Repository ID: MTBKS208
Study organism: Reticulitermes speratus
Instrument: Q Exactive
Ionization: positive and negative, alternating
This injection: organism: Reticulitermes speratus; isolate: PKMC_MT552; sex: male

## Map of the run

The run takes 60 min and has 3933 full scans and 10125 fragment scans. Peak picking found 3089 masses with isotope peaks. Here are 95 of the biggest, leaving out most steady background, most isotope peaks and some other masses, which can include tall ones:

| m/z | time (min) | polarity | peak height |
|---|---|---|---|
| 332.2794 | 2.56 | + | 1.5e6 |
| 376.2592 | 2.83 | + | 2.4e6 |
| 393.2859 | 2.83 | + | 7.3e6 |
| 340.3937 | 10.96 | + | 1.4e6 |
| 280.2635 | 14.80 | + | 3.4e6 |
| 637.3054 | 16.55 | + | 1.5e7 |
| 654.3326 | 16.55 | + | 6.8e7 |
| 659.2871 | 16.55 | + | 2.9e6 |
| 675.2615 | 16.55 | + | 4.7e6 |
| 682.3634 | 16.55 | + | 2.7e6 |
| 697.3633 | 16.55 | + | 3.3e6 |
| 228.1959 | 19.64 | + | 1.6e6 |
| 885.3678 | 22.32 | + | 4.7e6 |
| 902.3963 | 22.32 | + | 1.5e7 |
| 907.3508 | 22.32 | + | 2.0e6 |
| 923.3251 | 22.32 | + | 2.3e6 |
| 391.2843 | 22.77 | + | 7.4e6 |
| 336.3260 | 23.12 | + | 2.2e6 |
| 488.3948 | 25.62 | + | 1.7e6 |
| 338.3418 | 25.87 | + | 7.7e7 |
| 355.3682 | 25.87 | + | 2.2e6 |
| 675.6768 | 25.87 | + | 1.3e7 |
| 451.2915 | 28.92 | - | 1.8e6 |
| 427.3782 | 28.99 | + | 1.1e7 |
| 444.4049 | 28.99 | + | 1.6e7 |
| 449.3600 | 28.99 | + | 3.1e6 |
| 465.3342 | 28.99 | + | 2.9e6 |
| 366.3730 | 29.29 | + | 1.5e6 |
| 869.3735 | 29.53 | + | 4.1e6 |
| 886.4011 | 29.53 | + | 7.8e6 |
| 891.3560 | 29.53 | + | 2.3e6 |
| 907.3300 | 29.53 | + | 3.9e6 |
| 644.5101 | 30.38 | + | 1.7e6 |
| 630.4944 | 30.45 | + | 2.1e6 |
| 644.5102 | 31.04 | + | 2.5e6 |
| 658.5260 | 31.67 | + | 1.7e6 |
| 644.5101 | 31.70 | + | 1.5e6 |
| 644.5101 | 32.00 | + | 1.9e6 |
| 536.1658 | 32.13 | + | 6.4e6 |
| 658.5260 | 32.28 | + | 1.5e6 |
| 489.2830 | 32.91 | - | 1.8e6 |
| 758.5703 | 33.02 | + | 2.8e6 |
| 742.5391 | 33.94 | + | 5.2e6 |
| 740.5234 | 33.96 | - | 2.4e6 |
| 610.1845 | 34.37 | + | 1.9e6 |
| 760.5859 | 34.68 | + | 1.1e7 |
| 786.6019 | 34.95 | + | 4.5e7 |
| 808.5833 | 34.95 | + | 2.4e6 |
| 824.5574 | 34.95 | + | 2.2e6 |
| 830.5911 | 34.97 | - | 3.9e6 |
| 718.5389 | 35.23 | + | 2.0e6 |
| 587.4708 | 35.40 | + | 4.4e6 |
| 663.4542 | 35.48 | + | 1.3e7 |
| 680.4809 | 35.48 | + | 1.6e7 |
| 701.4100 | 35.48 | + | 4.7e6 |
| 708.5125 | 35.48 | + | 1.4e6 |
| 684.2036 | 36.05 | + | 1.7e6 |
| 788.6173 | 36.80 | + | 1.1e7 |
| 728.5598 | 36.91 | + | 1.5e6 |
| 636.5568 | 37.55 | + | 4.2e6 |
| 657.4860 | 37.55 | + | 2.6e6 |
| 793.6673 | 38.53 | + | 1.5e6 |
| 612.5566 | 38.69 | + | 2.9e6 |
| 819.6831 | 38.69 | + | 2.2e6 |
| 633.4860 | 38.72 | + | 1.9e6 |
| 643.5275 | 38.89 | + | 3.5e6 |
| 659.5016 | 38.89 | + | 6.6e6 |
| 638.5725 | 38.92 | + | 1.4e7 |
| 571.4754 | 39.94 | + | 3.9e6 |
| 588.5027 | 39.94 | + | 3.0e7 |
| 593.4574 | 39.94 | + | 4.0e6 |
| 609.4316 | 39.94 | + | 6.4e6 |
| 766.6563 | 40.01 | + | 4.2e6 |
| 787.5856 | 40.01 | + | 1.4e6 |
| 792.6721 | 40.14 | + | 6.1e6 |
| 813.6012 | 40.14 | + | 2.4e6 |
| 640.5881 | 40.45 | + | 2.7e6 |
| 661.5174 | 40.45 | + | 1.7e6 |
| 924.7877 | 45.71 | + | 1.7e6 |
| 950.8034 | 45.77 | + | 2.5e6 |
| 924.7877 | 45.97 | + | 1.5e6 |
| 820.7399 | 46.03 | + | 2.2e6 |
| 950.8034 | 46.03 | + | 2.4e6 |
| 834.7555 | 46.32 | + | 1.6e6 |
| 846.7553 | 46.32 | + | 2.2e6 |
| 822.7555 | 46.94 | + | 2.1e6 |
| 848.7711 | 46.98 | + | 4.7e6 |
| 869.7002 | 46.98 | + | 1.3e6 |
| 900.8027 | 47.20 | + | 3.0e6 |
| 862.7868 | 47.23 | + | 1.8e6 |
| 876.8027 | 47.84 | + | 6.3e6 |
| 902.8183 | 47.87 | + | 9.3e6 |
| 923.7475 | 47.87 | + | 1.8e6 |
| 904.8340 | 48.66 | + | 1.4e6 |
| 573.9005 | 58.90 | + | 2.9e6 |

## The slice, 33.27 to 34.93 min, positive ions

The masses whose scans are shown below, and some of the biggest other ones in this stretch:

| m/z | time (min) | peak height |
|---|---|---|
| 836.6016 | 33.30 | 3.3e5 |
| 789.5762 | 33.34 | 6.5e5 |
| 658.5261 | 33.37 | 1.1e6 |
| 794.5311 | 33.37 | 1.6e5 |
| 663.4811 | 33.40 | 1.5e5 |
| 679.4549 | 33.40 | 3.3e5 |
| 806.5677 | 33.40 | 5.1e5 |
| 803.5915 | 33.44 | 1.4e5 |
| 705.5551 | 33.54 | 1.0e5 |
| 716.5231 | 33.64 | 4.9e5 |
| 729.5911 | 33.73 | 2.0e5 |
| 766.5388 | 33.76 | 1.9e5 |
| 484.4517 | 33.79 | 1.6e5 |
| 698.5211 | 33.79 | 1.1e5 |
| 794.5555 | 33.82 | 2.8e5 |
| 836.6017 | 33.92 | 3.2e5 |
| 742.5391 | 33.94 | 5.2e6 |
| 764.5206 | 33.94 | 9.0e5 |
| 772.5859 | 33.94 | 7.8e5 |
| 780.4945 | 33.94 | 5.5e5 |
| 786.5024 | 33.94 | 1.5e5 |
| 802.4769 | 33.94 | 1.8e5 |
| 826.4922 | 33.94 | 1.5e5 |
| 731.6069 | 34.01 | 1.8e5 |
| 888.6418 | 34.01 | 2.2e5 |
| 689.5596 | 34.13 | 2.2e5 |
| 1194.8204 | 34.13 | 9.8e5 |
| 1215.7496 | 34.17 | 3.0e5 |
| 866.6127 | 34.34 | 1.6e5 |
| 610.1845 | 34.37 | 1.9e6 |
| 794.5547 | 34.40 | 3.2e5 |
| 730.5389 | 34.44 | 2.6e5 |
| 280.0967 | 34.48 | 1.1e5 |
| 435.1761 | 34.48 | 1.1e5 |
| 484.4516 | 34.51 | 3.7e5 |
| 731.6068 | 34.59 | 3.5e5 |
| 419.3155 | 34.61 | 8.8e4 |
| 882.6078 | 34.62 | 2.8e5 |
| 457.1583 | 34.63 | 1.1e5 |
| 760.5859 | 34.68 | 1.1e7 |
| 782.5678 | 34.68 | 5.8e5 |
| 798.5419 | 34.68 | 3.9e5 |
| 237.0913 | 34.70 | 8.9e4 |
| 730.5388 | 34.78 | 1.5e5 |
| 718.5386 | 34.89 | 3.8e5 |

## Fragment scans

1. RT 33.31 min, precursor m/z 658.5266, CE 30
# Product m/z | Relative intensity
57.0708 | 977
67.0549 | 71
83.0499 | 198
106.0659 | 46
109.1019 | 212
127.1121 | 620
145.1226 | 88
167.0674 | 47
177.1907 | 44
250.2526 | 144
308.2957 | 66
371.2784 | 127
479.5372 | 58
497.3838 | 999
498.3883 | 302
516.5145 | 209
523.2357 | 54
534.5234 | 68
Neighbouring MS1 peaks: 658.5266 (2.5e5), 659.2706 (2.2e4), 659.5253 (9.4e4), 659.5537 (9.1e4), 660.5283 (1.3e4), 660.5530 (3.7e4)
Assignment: Tentative composition C37H72NO8+. Class: Carboxylic acids and derivatives.
Assigned peaks:
- 516.5145: C35H66NO+
- 497.3838: C29H53O6+
- 308.2957: C20H38NO+
- 145.1226: C8H17O2+
- 127.1121: C8H15O+
- 109.1019: C8H13+
- 83.0499: C5H7O+
- 67.0549: C5H7+
- 57.0708: C4H9+

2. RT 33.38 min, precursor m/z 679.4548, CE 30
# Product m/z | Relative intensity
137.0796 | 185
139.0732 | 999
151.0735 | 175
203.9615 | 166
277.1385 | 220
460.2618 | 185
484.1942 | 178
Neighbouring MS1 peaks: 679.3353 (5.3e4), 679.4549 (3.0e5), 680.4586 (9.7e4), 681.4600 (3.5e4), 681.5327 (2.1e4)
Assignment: Comes out with scan 1, and the two masses fit one molecule, C37H68O8, as [M+NH4]+ there and [M+K]+ here. So this ion is probably C37H68KO8+.

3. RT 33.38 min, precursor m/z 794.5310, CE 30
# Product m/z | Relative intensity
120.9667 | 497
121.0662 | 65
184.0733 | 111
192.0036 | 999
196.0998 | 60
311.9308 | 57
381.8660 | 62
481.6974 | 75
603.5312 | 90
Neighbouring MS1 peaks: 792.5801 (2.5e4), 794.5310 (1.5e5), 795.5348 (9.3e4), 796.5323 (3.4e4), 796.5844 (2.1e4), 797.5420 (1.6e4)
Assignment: Likely the lipid PS O-36:3 (C42H78NO9P, [M+Na]+).
Assigned peaks:
- 192.0036: C3H8NNaO5P+

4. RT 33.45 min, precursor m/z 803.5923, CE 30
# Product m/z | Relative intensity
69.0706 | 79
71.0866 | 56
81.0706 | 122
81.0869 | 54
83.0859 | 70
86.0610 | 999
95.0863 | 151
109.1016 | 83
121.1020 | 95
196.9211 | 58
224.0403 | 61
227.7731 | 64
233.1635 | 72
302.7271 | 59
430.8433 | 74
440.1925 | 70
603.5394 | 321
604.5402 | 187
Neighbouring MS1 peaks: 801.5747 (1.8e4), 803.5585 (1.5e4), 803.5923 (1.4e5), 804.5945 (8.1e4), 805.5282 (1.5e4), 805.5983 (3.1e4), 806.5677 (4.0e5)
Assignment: Unassigned.

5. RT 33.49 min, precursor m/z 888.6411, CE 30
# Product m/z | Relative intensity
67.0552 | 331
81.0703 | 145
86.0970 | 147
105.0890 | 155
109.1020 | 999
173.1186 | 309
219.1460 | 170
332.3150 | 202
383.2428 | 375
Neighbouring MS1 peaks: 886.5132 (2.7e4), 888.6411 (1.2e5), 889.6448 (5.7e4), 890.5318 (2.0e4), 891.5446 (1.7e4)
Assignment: Not annotated.

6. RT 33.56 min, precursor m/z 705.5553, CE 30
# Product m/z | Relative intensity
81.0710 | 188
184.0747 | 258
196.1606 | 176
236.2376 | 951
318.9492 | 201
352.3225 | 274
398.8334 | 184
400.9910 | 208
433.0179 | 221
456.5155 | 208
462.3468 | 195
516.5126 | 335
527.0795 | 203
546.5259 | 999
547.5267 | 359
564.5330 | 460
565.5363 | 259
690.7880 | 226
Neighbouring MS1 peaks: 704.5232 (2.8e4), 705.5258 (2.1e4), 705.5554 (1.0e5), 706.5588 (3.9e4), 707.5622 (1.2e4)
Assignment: Tentative composition C38H78N2O7P+. A better scan would help confirm this.
Assigned peaks:
- 546.5259: C36H68NO2+
- 352.3225: C22H42NO2+
- 236.2376: C16H30N+
- 184.0747: C5H15NO4P+
- 81.0710: C6H9+

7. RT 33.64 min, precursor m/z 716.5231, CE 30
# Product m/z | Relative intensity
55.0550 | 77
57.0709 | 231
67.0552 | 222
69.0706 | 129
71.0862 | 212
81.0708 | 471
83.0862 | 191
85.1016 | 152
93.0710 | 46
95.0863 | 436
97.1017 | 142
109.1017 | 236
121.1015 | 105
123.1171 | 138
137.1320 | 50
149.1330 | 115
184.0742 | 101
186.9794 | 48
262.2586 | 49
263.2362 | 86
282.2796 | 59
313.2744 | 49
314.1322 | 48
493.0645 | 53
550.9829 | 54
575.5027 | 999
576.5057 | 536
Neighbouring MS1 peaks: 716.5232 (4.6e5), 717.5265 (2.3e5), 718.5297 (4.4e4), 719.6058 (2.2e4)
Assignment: The ion is C39H75NO8P+. Class: Glycerophospholipids.
Assigned peaks:
- 313.2744: C19H37O3+
- 282.2796: C18H36NO+
- 186.9794: C6H4O5P+
- 184.0742: C5H15NO4P+
- 149.1330: C11H17+
- 137.1320: C10H17+
- 123.1171: C9H15+
- 121.1015: C9H13+
- 109.1017: C8H13+
- 97.1017: C7H13+
- 95.0863: C7H11+
- 93.0710: C7H9+
- 85.1016: C6H13+
- 83.0862: C6H11+
- 81.0708: C6H9+
- 71.0862: C5H11+
- 69.0706: C5H9+
- 67.0552: C5H7+
- 57.0709: C4H9+
- 55.0550: C4H7+

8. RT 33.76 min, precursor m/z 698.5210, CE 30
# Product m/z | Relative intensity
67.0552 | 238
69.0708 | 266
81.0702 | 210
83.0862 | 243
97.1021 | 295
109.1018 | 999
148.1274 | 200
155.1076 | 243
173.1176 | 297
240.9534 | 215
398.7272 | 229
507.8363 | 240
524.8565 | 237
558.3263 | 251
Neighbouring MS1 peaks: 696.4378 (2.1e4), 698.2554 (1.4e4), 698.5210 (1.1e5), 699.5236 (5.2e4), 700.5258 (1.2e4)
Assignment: Formula candidates: C39H72NO9+, score 0.10.

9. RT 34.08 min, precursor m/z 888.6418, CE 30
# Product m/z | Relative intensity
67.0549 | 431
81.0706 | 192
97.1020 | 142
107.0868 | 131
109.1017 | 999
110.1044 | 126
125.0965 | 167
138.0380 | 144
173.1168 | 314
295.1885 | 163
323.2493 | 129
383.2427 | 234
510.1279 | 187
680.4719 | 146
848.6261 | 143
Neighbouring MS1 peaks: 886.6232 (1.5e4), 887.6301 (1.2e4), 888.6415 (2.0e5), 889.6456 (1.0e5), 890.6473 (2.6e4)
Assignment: No annotation.

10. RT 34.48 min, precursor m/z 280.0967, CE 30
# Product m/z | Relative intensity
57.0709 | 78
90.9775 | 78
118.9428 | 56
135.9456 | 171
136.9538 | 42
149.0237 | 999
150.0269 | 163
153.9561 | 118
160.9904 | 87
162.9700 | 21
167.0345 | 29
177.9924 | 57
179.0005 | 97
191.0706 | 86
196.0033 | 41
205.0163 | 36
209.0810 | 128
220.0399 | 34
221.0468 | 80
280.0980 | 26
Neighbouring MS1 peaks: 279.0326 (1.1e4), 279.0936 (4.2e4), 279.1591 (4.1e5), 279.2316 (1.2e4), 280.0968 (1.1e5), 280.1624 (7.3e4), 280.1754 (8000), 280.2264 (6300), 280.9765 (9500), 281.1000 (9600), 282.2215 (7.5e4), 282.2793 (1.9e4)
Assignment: Formula candidates: C17H14NO3+, score 0.20.

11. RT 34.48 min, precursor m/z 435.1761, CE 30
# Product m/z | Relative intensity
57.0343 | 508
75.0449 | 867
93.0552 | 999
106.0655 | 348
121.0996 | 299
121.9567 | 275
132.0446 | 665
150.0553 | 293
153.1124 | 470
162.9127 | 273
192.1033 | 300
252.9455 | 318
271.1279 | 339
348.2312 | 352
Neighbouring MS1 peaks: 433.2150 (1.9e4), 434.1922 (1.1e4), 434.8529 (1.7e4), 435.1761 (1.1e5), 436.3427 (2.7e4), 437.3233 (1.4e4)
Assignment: Tentative composition C21H27N2O8+.
Assigned peaks:
- 192.1033: C11H14NO2+
- 150.0553: C8H8NO2+
- 132.0446: C8H6NO+
- 106.0655: C7H8N+
- 93.0552: C3H9O3+
- 75.0449: C3H7O2+
- 57.0343: C3H5O+
Candidates for C21H26N2O8 [M+H]+, with the chance of each:
- O=C(Nc1ccc(Cc2ccc(NC(=O)OCC(O)CO)cc2)cc1)OCC(O)CO (in silico) (18%)
- not listed (82%)

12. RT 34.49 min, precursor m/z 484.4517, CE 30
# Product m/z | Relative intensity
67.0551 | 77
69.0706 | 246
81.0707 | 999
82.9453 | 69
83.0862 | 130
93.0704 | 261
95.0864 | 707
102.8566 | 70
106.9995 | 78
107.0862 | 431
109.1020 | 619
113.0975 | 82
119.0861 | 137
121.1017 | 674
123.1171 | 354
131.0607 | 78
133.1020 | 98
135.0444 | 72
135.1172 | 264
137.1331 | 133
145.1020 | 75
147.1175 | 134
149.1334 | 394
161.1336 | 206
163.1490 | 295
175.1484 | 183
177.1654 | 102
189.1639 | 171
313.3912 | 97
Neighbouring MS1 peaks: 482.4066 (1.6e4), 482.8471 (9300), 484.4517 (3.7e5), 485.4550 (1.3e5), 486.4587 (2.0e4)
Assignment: The ion is C33H58NO+. Class: Prenol lipids.
Assigned peaks:
- 189.1639: C14H21+
- 175.1484: C13H19+
- 163.1490: C12H19+
- 161.1336: C12H17+
- 149.1334: C11H17+
- 147.1175: C11H15+
- 145.1020: C11H13+
- 137.1331: C10H17+
- 135.1172: C10H15+
- 133.1020: C10H13+
- 123.1171: C9H15+
- 121.1017: C9H13+
- 119.0861: C9H11+
- 109.1020: C8H13+
- 107.0862: C8H11+
- 95.0864: C7H11+
- 93.0704: C7H9+
- 83.0862: C6H11+
- 81.0707: C6H9+
- 69.0706: C5H9+
- 67.0551: C5H7+

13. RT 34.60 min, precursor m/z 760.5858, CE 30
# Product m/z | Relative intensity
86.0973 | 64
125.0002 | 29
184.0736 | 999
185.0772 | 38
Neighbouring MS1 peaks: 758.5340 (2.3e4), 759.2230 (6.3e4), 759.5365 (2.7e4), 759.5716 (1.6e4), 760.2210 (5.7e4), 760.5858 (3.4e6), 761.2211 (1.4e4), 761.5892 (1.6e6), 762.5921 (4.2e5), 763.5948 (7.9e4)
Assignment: Fragments are those of a phosphatidylcholine. Mass fits PC 34:1, C42H82NO8P, as [M+H]+. Sum composition; the individual chains are not resolved.
Assigned peaks:
- 184.0736: C5H15NO4P+
- 86.0973: C5H12N+

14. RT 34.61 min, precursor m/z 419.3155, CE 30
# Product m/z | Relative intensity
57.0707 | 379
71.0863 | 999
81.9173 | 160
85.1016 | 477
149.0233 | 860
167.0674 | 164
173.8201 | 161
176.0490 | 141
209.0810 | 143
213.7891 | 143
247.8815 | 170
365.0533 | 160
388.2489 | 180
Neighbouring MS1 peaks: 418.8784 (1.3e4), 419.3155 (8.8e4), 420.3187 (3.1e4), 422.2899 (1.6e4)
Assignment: Ion C26H43O4+, likely [M+H]+ of C26H42O4; structure open. Class: Benzene and substituted derivatives.
Assigned peaks:
- 209.0810: C11H13O4+
- 149.0233: C8H5O3+
- 85.1016: C6H13+
- 71.0863: C5H11+
- 57.0707: C4H9+

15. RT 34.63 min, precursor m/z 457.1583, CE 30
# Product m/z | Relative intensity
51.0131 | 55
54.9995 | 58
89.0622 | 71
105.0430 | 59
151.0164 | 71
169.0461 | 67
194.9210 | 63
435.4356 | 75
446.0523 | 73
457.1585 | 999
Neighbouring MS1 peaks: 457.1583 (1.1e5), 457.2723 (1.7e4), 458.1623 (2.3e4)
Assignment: The ion is C21H26N2NaO8+. Another ion of the same compound would help confirm this.

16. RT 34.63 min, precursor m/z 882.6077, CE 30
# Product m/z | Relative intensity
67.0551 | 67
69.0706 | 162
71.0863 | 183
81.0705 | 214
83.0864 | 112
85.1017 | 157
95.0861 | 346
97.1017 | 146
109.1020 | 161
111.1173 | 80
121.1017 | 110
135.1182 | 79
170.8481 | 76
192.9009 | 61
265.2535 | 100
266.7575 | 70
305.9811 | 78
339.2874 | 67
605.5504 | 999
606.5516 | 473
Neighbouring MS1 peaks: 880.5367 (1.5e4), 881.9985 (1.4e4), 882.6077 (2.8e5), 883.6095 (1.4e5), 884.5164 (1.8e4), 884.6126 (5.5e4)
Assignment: Level 3: PI 36:1 | C45H85O13P | [M+NH4]+.
Assigned peaks:
- 605.5504: C39H73O4+
- 265.2535: C18H33O+
- 121.1017: C9H13+
- 111.1173: C8H15+
- 109.1020: C8H13+
- 97.1017: C7H13+
- 95.0861: C7H11+
- 85.1017: C6H13+
- 83.0864: C6H11+
- 81.0705: C6H9+
- 71.0863: C5H11+
- 69.0706: C5H9+
- 67.0551: C5H7+

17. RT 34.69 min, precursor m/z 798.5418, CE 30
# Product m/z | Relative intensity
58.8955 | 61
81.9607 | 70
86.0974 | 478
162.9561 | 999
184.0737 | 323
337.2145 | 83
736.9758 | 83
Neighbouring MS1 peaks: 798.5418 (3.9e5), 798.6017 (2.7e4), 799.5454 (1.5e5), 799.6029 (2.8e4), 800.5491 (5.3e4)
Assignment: Elutes with scan 13, and the two masses fit one molecule, C42H82NO8P, as [M+H]+ there and [M+K]+ here. So this ion is probably C42H82KNO8P+.
Assigned peaks:
- 162.9561: C2H5KO4P+
- 86.0974: C5H12N+

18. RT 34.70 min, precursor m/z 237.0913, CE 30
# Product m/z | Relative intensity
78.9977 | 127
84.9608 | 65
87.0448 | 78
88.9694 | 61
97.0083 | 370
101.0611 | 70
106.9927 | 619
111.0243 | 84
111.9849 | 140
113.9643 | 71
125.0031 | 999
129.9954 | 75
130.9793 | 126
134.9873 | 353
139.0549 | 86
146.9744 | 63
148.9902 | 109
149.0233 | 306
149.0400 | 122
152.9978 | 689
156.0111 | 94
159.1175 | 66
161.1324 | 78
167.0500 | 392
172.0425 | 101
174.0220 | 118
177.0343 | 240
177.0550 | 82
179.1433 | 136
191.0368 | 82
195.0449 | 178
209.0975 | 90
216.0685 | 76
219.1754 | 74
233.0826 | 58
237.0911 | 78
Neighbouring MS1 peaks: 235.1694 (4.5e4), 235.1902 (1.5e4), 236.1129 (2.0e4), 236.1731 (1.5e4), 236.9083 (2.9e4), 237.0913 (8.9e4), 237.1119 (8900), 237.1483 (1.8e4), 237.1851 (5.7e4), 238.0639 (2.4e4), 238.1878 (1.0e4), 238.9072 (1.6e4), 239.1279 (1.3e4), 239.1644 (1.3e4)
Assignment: Unassigned. The spectrum may be mixed.

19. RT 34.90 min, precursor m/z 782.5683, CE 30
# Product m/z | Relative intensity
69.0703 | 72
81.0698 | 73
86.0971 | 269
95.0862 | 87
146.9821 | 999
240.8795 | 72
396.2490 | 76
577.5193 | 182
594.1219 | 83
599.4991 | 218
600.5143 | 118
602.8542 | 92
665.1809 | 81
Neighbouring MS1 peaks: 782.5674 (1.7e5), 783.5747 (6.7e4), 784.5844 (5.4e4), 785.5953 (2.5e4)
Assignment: This mass peaks at the same time as that of scan 13, and the two masses fit one molecule, C42H82NO8P, as [M+H]+ there and [M+Na]+ here. Likely the lipid PC 34:1 (C42H82NO8P, [M+Na]+).
Assigned peaks:
- 146.9821: C2H5NaO4P+
- 95.0862: C7H11+
- 86.0971: C5H12N+
- 81.0698: C6H9+
- 69.0703: C5H9+

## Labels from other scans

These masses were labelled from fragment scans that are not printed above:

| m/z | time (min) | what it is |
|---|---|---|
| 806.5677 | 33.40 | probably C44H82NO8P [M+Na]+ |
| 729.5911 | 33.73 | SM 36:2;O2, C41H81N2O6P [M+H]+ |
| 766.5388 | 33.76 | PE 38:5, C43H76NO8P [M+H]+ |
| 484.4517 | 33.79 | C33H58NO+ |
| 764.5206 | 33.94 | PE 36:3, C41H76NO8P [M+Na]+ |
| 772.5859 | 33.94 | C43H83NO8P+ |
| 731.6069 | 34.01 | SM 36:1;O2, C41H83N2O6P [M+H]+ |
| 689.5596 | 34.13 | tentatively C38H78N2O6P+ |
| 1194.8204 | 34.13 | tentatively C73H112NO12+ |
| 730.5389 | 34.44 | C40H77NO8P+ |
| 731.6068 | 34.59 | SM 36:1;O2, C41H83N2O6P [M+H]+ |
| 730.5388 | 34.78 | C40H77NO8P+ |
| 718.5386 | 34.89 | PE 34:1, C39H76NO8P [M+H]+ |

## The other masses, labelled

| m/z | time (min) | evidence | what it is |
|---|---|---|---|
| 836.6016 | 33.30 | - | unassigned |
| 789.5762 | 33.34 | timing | probably [M+NH4]+ of the molecule that gives 794.5311 (likely PS O-36:3) |
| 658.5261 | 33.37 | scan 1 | tentatively C37H72NO8+, which with 663.4811 and 679.4549 fits [M+NH4]+ of C37H68O8 |
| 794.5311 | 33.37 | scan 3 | likely PS O-36:3, C42H78NO9P [M+Na]+ |
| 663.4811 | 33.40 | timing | probably [M+Na]+ of the molecule that gives 658.5261 (tentatively C37H68O8) |
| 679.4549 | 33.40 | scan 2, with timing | probably [M+K]+ of the molecule that gives 658.5261 (tentatively C37H68O8) |
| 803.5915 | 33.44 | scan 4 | unassigned |
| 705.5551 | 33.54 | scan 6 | tentatively C38H78N2O7P+ |
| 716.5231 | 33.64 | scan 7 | C39H75NO8P+ |
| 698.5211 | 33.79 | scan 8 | unassigned |
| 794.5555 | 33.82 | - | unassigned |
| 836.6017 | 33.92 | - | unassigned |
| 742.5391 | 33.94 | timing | probably [M+H]+ of the molecule that gives 764.5206 (PE 36:3) |
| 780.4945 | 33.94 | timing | probably [M+K]+ of the molecule that gives 764.5206 (PE 36:3) |
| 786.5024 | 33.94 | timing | probably [M+2Na-H]+ of the molecule that gives 764.5206 (PE 36:3) |
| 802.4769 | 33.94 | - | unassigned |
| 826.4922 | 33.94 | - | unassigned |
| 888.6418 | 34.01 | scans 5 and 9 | unassigned |
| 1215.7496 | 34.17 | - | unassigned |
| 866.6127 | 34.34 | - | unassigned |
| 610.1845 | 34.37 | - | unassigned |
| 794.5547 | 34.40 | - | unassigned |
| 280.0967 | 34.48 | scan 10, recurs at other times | unassigned (perhaps background, or a peak's tail) |
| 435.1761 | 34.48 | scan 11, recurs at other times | tentatively C21H27N2O8+ (perhaps background, or a peak's tail) |
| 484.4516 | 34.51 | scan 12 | C33H58NO+ |
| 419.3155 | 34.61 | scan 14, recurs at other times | probably C26H42O4 [M+H]+ (perhaps background, or a peak's tail) |
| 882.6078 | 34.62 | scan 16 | PI 36:1, C45H85O13P [M+NH4]+ |
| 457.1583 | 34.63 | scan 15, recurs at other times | probably C21H26N2NaO8+ (perhaps background, or a peak's tail) |
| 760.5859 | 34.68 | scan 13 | PC 34:1, C42H82NO8P [M+H]+ |
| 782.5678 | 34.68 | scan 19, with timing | probably [M+Na]+ of the molecule that gives 760.5859 (PC 34:1) |
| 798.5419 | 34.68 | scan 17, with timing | probably [M+K]+ of the molecule that gives 760.5859 (PC 34:1) |
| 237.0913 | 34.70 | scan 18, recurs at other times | unassigned (perhaps background, or a peak's tail) |

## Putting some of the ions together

- At 33.37 min, 2 masses probably come from one molecule, likely PS O-36:3 (C42H78NO9P): 794.5311 [M+Na]+ and 789.5762 [M+NH4]+.
- At 33.37 min, 3 masses probably come from one molecule, C37H68O8: 658.5261 [M+NH4]+, 663.4811 [M+Na]+ and 679.4549 [M+K]+.
- At 33.94 min, 4 masses probably come from one molecule, PE 36:3 (C41H76NO8P): 764.5206 [M+Na]+, 742.5391 [M+H]+, 780.4945 [M+K]+ and 786.5024 [M+2Na-H]+.
- At 34.68 min, 3 masses probably come from one molecule, PC 34:1 (C42H82NO8P): 760.5859 [M+H]+, 782.5678 [M+Na]+ and 798.5419 [M+K]+.